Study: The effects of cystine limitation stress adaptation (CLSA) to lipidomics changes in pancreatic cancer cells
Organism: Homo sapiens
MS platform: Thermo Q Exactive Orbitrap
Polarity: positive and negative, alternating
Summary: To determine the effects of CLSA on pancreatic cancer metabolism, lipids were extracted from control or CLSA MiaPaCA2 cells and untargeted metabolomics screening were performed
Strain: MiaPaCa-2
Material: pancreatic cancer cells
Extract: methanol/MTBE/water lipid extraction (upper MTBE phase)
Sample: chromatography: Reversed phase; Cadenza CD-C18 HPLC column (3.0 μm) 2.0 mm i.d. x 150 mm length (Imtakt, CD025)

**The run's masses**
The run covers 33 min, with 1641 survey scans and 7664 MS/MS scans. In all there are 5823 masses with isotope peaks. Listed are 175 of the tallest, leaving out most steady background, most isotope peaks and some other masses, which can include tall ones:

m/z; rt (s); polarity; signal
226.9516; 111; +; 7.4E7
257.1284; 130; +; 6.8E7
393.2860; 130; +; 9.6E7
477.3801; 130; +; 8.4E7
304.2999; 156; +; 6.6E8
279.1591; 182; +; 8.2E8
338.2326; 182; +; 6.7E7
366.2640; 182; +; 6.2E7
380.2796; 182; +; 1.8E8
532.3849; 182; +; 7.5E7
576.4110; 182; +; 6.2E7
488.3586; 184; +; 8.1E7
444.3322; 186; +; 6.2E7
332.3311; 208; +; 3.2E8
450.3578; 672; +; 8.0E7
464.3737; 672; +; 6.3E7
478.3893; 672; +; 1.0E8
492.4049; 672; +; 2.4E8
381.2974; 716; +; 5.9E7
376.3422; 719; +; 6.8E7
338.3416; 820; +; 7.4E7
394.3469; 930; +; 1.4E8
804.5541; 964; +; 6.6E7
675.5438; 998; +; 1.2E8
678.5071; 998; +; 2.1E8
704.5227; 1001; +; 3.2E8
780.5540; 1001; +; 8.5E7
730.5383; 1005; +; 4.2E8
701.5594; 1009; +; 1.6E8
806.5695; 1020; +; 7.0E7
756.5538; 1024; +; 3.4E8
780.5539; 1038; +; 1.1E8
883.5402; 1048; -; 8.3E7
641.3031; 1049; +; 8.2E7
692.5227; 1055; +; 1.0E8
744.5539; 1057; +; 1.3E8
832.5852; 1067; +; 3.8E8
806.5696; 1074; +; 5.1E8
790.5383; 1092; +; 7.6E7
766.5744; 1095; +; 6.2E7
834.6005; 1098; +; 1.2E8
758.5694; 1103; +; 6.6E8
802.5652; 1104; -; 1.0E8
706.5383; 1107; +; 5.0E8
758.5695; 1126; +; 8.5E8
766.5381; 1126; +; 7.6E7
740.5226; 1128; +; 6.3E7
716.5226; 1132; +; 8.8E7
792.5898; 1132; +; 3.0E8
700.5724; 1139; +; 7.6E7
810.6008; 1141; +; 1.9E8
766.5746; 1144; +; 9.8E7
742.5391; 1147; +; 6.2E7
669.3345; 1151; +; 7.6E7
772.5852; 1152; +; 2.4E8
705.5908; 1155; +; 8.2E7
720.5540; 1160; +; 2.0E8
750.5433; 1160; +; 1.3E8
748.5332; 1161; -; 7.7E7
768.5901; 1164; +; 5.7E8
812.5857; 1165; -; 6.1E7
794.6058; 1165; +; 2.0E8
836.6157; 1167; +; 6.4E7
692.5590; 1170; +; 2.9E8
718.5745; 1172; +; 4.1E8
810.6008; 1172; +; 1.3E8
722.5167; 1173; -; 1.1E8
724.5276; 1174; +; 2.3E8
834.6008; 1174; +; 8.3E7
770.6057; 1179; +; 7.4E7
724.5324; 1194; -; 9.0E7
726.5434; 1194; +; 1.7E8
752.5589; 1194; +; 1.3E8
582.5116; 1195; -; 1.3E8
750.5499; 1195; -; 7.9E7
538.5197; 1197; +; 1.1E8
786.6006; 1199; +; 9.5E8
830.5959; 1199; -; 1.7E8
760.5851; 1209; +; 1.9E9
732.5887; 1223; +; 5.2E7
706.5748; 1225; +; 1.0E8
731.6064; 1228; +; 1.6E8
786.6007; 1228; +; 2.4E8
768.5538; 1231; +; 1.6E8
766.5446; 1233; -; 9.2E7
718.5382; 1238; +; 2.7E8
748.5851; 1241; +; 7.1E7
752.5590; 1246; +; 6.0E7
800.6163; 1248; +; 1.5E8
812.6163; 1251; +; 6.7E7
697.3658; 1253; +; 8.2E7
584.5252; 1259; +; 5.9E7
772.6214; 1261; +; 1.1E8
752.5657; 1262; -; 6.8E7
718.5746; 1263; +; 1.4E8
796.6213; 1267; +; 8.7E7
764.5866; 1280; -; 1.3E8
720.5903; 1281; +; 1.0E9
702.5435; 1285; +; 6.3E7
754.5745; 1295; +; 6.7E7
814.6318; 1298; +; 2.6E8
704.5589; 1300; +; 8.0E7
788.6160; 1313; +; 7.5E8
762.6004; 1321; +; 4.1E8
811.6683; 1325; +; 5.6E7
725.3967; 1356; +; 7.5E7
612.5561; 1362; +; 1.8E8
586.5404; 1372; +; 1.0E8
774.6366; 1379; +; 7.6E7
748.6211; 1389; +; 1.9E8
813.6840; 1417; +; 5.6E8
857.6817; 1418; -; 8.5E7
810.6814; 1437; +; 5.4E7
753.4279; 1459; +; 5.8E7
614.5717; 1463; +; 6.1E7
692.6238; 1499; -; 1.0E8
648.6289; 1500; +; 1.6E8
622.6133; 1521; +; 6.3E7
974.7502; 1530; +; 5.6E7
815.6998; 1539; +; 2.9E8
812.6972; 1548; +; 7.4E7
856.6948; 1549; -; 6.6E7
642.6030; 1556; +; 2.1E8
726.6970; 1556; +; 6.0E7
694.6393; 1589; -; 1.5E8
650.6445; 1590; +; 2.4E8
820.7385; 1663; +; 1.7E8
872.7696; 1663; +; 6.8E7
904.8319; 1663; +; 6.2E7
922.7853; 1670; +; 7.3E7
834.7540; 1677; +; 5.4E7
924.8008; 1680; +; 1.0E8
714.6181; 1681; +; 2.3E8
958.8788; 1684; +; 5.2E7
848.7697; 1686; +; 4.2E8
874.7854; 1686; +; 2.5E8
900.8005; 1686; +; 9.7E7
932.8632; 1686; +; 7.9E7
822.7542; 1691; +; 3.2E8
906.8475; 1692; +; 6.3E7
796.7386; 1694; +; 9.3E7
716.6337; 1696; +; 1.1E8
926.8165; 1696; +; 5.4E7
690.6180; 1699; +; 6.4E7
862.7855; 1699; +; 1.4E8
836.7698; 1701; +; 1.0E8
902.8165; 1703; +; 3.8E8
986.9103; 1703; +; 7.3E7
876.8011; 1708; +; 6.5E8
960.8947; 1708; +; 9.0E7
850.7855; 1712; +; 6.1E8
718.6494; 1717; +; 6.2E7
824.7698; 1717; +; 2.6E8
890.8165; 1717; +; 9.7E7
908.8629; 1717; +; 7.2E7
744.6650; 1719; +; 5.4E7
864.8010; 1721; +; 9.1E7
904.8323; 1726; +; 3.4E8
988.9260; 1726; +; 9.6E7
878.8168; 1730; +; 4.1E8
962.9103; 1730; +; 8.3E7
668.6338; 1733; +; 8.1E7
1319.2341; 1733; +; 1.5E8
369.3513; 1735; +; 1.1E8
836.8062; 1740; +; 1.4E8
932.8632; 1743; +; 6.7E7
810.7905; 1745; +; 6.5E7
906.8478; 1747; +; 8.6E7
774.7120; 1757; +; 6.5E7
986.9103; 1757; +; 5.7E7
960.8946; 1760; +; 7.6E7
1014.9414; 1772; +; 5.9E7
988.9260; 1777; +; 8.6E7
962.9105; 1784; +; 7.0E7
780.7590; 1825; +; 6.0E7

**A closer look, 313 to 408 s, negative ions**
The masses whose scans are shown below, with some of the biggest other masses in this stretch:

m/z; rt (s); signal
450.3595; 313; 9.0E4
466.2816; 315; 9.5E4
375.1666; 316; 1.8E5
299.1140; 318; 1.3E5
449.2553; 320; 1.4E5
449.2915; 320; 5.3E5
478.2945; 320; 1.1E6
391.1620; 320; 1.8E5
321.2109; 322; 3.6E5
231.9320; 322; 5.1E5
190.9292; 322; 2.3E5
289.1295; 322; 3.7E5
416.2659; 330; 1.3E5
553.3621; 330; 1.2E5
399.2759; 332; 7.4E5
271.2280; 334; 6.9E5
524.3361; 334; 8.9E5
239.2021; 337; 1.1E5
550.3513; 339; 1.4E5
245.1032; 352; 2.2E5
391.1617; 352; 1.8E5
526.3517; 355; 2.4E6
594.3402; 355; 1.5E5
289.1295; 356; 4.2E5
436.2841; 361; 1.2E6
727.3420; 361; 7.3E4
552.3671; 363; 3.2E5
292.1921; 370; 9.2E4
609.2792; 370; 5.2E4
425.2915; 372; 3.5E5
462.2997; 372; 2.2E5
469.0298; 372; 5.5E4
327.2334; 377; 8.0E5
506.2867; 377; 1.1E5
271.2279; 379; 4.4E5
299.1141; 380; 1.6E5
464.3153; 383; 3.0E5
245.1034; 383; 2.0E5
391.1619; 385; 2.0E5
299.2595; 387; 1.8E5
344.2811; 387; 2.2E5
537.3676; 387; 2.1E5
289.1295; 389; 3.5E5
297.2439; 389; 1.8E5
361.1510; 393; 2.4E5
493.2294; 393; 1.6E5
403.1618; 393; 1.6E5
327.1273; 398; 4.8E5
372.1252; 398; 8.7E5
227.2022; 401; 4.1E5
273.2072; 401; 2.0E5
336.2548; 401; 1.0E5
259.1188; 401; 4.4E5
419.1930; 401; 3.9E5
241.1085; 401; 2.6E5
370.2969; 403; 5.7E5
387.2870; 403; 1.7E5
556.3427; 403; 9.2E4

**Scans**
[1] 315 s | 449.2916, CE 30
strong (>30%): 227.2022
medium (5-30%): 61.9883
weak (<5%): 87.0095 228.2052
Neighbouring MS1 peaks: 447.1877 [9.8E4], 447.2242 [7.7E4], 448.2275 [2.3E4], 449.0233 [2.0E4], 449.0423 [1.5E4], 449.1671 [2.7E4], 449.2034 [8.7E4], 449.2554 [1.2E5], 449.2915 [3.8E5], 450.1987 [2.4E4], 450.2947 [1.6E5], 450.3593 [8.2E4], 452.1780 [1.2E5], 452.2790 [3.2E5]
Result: Best ion formula, uncertain: C26H41O6-. This scan alone may not settle the call. Confidence 0.73.

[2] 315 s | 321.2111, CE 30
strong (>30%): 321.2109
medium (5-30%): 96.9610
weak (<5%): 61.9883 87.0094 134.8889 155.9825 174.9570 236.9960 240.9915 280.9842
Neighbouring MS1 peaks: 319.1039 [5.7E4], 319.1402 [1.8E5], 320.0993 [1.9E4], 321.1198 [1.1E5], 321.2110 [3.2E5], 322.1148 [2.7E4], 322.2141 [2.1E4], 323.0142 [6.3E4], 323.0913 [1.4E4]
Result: Small ions: 87.0094 C3H3O3-.

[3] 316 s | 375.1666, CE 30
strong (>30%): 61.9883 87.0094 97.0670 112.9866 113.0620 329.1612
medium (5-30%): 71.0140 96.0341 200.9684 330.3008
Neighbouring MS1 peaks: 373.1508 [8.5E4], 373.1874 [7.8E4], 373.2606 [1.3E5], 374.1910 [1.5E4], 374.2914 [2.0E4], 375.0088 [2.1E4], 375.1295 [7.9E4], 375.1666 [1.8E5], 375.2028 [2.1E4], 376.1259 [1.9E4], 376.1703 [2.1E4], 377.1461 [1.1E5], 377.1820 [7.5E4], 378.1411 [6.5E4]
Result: Precursor loses CH2O2 to 329.1612. Small ions: 87.0094 C3H3O3-, 71.0140 C3H3O2-.

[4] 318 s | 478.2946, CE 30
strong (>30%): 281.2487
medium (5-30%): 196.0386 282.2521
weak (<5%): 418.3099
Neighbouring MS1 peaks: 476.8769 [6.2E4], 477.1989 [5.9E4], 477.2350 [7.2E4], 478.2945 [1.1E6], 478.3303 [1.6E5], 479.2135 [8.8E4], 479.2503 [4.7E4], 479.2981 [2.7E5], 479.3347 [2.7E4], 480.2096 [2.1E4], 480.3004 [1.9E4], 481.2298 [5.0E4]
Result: Level 3: LPE 18:1 | C23H46NO7P | [M-H]-.

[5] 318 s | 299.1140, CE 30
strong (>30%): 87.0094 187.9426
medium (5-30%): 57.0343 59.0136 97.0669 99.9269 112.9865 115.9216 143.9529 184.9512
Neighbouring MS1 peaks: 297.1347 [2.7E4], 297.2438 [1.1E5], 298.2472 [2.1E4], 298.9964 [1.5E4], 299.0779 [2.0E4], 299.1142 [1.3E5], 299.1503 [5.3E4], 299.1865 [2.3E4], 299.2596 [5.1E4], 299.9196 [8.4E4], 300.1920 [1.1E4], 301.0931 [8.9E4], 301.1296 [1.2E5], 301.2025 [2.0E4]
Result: Best ion formula, uncertain: C14H19O7-. This scan alone may not settle the call. The spectrum may be mixed.

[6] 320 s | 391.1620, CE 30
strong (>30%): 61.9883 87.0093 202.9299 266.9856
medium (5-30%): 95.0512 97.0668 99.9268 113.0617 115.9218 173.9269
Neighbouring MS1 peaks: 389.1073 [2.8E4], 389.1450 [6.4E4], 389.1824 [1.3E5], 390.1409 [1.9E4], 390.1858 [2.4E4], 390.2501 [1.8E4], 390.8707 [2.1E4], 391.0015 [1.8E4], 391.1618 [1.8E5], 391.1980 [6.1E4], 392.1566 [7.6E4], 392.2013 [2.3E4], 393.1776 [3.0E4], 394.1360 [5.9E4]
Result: Small ions: 87.0093 C3H3O3-.

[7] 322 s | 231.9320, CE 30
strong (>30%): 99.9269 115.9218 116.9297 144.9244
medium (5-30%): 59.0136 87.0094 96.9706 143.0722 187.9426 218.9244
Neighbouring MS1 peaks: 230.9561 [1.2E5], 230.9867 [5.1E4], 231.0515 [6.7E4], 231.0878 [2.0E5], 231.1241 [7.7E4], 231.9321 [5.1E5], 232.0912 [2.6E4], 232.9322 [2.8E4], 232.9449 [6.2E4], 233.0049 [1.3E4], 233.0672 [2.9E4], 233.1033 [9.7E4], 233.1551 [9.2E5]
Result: Reads as inorganic or metal-containing ion. Confidence 0.80.

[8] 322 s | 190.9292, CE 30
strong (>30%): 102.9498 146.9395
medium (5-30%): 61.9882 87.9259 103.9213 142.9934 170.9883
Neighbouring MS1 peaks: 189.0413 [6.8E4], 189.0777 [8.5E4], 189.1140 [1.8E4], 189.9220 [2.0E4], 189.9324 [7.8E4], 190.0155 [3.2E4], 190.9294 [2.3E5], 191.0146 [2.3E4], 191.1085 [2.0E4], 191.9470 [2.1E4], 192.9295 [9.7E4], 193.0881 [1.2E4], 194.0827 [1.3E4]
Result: Reads as inorganic or metal-containing ion. Confidence 0.80.

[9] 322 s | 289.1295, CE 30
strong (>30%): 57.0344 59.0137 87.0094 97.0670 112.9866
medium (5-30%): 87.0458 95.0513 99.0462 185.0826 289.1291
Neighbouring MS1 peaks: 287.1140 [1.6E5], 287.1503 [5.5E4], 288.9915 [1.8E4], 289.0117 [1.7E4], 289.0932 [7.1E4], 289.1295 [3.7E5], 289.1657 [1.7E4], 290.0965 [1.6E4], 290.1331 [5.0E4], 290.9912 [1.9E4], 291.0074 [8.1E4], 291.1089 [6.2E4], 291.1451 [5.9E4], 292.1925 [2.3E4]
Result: Best ion formula, uncertain: C13H21O7-. Confidence 0.72.

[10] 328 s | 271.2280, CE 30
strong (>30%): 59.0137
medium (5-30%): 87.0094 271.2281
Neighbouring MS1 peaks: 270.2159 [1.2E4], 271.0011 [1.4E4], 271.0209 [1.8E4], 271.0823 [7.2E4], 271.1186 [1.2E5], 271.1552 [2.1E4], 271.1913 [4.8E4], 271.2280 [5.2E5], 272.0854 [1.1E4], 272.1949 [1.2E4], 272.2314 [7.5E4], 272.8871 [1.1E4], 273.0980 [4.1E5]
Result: The ion is C16H31O3-. Confidence 0.98.

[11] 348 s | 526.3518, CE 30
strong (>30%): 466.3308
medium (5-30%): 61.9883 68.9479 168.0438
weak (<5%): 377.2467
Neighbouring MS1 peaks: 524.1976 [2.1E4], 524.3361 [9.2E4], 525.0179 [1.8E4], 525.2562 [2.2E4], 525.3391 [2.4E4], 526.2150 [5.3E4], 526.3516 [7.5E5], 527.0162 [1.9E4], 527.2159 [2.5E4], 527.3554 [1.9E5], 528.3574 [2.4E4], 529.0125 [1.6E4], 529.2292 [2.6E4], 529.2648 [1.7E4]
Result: Likely formula C24H52NO6P ([M+HCOO]-, ion C25H53NO8P-). Confidence 0.98.

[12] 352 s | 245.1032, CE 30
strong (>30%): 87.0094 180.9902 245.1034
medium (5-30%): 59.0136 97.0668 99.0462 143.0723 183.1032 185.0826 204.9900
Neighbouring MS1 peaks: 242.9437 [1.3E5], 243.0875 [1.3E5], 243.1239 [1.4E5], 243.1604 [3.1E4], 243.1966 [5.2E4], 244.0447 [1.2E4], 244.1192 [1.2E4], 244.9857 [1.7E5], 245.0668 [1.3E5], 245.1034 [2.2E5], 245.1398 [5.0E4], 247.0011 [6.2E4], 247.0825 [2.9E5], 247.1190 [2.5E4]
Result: The ion is C11H17O6-. Confidence 1.00.

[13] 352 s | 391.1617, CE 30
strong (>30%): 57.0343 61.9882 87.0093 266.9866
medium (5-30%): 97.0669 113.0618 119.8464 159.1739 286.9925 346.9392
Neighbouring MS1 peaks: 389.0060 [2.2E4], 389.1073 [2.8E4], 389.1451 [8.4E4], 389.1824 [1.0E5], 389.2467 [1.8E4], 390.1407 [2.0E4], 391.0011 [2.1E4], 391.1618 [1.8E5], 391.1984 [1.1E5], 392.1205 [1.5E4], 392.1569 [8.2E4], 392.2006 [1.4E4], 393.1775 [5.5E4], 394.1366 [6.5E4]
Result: Small ions: 87.0093 C3H3O3-, 57.0343 C3H5O-.

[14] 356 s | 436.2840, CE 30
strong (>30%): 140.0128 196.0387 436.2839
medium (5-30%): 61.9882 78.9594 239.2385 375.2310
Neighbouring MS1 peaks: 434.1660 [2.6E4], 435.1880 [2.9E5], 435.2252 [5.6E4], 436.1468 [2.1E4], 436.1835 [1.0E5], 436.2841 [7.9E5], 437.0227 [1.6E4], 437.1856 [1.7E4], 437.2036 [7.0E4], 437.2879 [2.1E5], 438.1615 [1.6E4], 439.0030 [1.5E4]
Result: The ion is C21H43NO6P-. Confidence 1.00. Class: Glycerophospholipids.

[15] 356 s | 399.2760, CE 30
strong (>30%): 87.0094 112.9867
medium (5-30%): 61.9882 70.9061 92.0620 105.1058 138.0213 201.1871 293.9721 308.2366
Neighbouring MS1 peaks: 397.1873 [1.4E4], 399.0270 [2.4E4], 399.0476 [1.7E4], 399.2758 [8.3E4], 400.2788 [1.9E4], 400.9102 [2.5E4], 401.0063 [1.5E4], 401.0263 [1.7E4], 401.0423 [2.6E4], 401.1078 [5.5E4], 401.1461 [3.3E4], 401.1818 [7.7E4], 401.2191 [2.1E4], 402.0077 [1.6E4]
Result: Best ion formula, uncertain: C22H39O6-.

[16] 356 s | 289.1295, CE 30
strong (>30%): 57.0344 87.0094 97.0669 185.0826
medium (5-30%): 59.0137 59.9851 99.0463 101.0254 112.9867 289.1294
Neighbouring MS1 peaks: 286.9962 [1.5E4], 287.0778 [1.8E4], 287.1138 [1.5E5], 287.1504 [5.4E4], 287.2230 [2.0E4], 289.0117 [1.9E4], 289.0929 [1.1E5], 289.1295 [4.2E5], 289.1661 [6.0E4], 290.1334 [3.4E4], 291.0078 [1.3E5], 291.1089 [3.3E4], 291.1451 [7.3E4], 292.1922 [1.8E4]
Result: Best ion formula, uncertain: C13H21O7-. Confidence 0.72.

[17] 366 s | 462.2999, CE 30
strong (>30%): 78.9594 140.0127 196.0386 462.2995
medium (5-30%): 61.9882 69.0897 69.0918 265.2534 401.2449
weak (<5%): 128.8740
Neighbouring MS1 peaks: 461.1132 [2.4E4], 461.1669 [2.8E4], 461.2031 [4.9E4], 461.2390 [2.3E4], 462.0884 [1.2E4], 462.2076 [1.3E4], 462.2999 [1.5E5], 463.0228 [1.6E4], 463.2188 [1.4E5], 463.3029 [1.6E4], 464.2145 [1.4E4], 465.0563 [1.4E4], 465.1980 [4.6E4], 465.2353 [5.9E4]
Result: The ion is C23H45NO6P-. Confidence 0.99.

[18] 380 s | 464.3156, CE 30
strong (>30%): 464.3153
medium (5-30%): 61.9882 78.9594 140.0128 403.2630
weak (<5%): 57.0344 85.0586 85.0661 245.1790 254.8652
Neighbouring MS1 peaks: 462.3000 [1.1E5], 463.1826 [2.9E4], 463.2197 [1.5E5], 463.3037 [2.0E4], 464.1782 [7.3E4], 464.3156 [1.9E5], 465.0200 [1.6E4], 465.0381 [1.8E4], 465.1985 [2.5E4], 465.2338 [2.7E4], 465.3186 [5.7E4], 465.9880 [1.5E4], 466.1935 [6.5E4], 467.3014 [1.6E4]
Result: Small ions: 85.0661 C5H9O-, 57.0344 C3H5O-.

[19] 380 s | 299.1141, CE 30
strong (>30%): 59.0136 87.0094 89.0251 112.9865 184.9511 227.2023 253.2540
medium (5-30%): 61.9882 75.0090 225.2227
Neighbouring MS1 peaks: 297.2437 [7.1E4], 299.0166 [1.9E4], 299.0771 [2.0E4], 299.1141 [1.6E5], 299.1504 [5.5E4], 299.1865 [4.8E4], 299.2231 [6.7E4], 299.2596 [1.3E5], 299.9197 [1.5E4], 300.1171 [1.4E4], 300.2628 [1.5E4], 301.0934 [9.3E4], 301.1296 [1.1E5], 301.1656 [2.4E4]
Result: Best ion formula, uncertain: C14H19O7-. The call may need more than this one scan. The spectrum may be mixed.

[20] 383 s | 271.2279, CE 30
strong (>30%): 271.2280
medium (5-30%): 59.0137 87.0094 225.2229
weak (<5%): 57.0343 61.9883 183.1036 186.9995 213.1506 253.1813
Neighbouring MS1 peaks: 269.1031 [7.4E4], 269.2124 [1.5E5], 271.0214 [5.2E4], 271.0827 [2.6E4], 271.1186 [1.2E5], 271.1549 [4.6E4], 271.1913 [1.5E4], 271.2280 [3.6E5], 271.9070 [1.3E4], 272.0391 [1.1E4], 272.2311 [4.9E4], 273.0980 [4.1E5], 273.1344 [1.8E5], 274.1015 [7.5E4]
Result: The ion is C16H31O3-. Confidence 0.98. Class: Fatty Acyls.

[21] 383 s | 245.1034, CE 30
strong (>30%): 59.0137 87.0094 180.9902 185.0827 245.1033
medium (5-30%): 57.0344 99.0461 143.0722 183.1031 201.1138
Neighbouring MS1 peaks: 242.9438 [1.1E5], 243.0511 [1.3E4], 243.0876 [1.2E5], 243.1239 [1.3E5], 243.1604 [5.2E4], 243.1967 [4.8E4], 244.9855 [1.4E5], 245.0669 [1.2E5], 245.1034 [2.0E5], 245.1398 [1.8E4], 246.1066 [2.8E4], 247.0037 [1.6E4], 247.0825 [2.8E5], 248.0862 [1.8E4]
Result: Precursor loses C2H4O2 to 185.0827. The ion is C11H17O6-. Confidence 1.00. The spectrum may be mixed.

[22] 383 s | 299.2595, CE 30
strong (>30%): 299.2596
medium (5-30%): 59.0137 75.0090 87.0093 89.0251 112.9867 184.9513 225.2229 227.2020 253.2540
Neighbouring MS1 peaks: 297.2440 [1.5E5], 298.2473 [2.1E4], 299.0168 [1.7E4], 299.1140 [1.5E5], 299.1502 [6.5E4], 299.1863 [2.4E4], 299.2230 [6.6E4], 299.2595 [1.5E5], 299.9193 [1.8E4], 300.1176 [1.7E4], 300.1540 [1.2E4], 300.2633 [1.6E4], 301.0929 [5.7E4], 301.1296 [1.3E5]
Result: Precursor loses CH2O2 to 253.2540. Best ion formula, uncertain: C18H35O3-. Confidence 0.76. The spectrum may be mixed.

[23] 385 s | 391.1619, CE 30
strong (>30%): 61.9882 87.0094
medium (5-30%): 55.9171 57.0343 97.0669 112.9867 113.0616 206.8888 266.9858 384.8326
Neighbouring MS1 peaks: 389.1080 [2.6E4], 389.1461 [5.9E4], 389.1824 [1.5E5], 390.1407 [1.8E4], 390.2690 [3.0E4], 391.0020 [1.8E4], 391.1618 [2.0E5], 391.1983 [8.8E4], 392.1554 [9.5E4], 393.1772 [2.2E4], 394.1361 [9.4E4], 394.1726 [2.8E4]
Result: Small ions: 113.0616 C6H9O2-, 87.0094 C3H3O3-, 57.0343 C3H5O-. Tentative formulas, best first: C18H23N4O6- 0.13.

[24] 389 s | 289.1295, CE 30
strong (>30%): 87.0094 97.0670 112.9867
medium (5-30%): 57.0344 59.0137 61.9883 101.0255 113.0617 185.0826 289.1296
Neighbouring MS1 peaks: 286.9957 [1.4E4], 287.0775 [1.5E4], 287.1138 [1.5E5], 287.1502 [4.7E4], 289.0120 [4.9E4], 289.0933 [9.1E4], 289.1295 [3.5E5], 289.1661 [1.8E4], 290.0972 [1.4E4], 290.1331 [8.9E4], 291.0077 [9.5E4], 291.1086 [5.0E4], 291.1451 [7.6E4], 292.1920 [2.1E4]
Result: Best ion formula, uncertain: C13H21O7-. Confidence 0.72.

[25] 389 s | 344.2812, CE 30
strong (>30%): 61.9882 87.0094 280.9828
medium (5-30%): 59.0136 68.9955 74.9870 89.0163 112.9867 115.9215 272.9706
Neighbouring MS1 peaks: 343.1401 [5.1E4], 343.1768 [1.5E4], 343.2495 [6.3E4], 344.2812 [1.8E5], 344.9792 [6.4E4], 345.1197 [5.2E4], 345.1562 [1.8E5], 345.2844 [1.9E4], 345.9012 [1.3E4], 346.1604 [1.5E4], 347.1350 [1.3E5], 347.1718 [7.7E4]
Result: Best ion formula, uncertain: C19H38NO4-. Confidence 0.77.

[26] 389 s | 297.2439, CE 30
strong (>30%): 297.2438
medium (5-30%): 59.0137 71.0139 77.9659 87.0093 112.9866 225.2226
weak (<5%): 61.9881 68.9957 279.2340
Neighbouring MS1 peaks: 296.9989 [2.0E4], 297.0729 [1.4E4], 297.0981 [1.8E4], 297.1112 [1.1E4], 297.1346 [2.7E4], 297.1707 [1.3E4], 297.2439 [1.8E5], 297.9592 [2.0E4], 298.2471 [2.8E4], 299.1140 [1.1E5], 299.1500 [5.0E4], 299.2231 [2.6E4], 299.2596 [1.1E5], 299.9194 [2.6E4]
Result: The ion is C18H33O3-. Confidence 0.96.

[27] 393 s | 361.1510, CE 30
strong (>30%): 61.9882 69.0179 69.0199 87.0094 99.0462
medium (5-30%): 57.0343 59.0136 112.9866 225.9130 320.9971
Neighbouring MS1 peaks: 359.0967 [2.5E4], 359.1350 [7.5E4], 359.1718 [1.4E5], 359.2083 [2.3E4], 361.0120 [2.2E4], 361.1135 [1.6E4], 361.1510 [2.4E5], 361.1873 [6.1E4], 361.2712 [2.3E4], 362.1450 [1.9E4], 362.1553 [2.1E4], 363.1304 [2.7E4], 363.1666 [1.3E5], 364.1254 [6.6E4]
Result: Small ions: 87.0094 C3H3O3-, 59.0136 C2H3O2-, 57.0343 C3H5O-.

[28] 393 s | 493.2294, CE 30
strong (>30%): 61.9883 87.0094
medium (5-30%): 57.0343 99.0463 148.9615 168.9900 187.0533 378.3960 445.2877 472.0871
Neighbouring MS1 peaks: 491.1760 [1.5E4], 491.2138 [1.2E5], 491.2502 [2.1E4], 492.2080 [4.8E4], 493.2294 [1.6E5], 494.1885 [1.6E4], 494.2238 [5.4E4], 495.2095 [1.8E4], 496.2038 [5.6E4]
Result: Small ions: 87.0094 C3H3O3-, 57.0343 C3H5O-.

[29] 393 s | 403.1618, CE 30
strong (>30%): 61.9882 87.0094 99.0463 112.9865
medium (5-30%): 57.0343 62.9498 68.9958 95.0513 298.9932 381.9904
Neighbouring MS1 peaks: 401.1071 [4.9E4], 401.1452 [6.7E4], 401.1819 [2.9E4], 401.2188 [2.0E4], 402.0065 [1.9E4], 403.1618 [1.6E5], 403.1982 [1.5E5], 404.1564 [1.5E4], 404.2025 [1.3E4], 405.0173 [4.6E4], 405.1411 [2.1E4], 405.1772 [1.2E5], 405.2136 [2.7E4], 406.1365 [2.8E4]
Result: Small ions: 87.0094 C3H3O3-, 57.0343 C3H5O-.

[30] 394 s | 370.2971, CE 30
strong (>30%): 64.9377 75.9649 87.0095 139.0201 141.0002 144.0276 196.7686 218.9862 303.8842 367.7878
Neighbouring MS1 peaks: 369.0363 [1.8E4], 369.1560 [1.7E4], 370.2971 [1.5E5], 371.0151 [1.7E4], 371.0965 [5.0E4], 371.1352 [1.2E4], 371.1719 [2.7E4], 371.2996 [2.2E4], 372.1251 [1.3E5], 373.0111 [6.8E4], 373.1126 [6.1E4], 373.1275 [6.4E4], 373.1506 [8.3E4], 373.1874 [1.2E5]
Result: Best ion formula, uncertain: C21H40NO4-. Some main peaks are unassigned, so the spectrum may be mixed.

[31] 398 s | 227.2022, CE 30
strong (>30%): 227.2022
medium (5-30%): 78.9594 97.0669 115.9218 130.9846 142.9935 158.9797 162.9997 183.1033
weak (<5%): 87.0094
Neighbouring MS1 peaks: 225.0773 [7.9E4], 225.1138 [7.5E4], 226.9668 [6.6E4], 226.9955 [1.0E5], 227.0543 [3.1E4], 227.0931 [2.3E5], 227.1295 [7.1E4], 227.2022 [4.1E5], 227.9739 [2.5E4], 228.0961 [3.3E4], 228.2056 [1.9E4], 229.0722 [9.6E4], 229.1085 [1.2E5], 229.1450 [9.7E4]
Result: Best ion formula, uncertain: C14H27O2-. Another ion of the same compound would help confirm this. The spectrum may be mixed.

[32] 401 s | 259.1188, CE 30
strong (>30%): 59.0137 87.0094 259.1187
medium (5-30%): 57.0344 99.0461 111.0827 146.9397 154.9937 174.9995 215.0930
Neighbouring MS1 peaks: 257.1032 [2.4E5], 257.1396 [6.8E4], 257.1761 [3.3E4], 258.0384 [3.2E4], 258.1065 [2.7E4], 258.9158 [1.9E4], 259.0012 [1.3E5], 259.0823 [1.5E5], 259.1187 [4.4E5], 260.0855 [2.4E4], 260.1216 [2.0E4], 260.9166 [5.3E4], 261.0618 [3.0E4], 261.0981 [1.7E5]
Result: Best ion formula, uncertain: C12H19O6-. Confidence 0.82.

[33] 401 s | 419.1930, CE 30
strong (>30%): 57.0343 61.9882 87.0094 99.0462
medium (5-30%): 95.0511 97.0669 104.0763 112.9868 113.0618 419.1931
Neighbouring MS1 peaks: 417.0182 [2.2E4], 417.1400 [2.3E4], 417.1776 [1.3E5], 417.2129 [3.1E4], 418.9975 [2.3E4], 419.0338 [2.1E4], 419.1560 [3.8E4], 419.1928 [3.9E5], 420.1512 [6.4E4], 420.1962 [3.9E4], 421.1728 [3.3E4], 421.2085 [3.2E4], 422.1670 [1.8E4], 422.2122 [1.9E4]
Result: Probably not a sample metabolite as such: magnesium adduct ion, MgC18H34NO6Cl-. Confidence 0.55.

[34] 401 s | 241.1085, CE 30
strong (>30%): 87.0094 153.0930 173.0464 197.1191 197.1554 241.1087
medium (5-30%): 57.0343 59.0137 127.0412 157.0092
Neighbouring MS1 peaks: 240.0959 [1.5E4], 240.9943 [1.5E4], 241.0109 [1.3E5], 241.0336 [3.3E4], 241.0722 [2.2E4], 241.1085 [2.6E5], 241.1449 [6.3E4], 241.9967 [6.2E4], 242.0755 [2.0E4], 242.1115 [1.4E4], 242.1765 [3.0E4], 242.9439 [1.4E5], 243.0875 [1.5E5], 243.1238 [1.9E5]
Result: Precursor loses CO2 to 197.1191, C5H8 to 173.0464. Best ion formula, uncertain: C12H17O5-. Another ion of the same compound would help confirm this. Confidence 0.80. The spectrum may be mixed.

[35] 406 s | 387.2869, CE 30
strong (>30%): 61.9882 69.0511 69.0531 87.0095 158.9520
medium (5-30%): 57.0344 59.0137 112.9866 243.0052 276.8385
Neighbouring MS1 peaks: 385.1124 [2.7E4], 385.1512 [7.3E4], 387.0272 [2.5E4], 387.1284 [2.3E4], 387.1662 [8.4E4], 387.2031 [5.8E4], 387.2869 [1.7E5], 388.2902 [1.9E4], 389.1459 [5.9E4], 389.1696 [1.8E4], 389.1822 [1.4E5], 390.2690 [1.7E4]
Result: Small ions: 87.0095 C3H3O3-, 59.0137 C2H3O2-, 57.0344 C3H5O-. The spectrum may be mixed.

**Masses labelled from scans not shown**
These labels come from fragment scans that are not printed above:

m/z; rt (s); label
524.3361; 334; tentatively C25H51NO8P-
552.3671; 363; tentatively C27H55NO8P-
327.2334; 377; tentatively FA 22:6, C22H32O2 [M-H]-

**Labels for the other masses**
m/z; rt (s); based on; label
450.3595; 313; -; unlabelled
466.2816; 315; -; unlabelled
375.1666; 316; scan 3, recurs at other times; unlabelled (perhaps background, or a peak's tail)
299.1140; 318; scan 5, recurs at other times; tentatively C14H19O7- (the spectrum may be mixed) (perhaps background, or a peak's tail)
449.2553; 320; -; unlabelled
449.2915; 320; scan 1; tentatively C26H41O6-
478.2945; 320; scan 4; LPE 18:1, C23H46NO7P [M-H]-
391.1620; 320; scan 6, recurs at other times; unlabelled (perhaps background, or a peak's tail)
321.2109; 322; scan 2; unlabelled
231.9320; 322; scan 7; probably an inorganic or metal-containing ion
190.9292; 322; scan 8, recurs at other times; probably an inorganic or metal-containing ion (perhaps background, or a peak's tail)
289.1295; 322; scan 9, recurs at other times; tentatively C13H21O7- (perhaps background, or a peak's tail)
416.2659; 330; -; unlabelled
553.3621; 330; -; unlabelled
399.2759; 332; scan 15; tentatively C22H39O6-
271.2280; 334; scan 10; C16H31O3-
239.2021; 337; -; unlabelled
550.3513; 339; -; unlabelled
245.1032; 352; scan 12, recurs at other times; C11H17O6- (perhaps background, or a peak's tail)
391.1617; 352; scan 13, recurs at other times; unlabelled (perhaps background, or a peak's tail)
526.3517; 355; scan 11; probably C24H52NO6P [M+HCOO]-
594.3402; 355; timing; probably [M+HCOO+HCOONa]- of the molecule that gives 526.3517 (C24H52NO6P)
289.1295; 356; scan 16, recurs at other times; tentatively C13H21O7- (perhaps background, or a peak's tail)
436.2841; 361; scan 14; C21H43NO6P-
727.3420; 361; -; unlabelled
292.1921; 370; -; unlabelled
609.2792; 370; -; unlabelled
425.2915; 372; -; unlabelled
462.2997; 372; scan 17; C23H45NO6P-
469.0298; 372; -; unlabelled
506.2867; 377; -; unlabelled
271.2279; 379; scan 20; C16H31O3-
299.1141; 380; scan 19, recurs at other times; tentatively C14H19O7- (the spectrum may be mixed) (perhaps background, or a peak's tail)
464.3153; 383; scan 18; unlabelled
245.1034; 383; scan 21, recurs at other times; C11H17O6- (the spectrum may be mixed) (perhaps background, or a peak's tail)
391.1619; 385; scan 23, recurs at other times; unlabelled (perhaps background, or a peak's tail)
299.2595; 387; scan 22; tentatively C18H35O3- (the spectrum may be mixed)
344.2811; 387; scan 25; tentatively C19H38NO4-
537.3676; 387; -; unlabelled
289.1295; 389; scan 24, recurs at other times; tentatively C13H21O7- (perhaps background, or a peak's tail)
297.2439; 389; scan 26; C18H33O3-
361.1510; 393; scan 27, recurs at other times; unlabelled (perhaps background, or a peak's tail)
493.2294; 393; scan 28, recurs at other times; unlabelled (perhaps background, or a peak's tail)
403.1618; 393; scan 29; unlabelled
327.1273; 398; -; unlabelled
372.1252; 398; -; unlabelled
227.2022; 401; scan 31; tentatively C14H27O2- (the spectrum may be mixed)
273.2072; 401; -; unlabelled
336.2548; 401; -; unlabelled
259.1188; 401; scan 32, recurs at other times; tentatively C12H19O6- (perhaps background, or a peak's tail)
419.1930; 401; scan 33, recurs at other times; probably a magnesium adduct ion (perhaps background, or a peak's tail)
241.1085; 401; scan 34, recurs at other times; tentatively C12H17O5- (the spectrum may be mixed) (perhaps background, or a peak's tail)
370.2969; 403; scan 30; tentatively C21H40NO4- (the spectrum may be mixed)
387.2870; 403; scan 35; unlabelled
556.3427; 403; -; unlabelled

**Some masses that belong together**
- At 355 s, 2 masses probably come from one molecule, C24H52NO6P: 526.3517 [M+HCOO]- and 594.3402 [M+HCOO+HCOONa]-.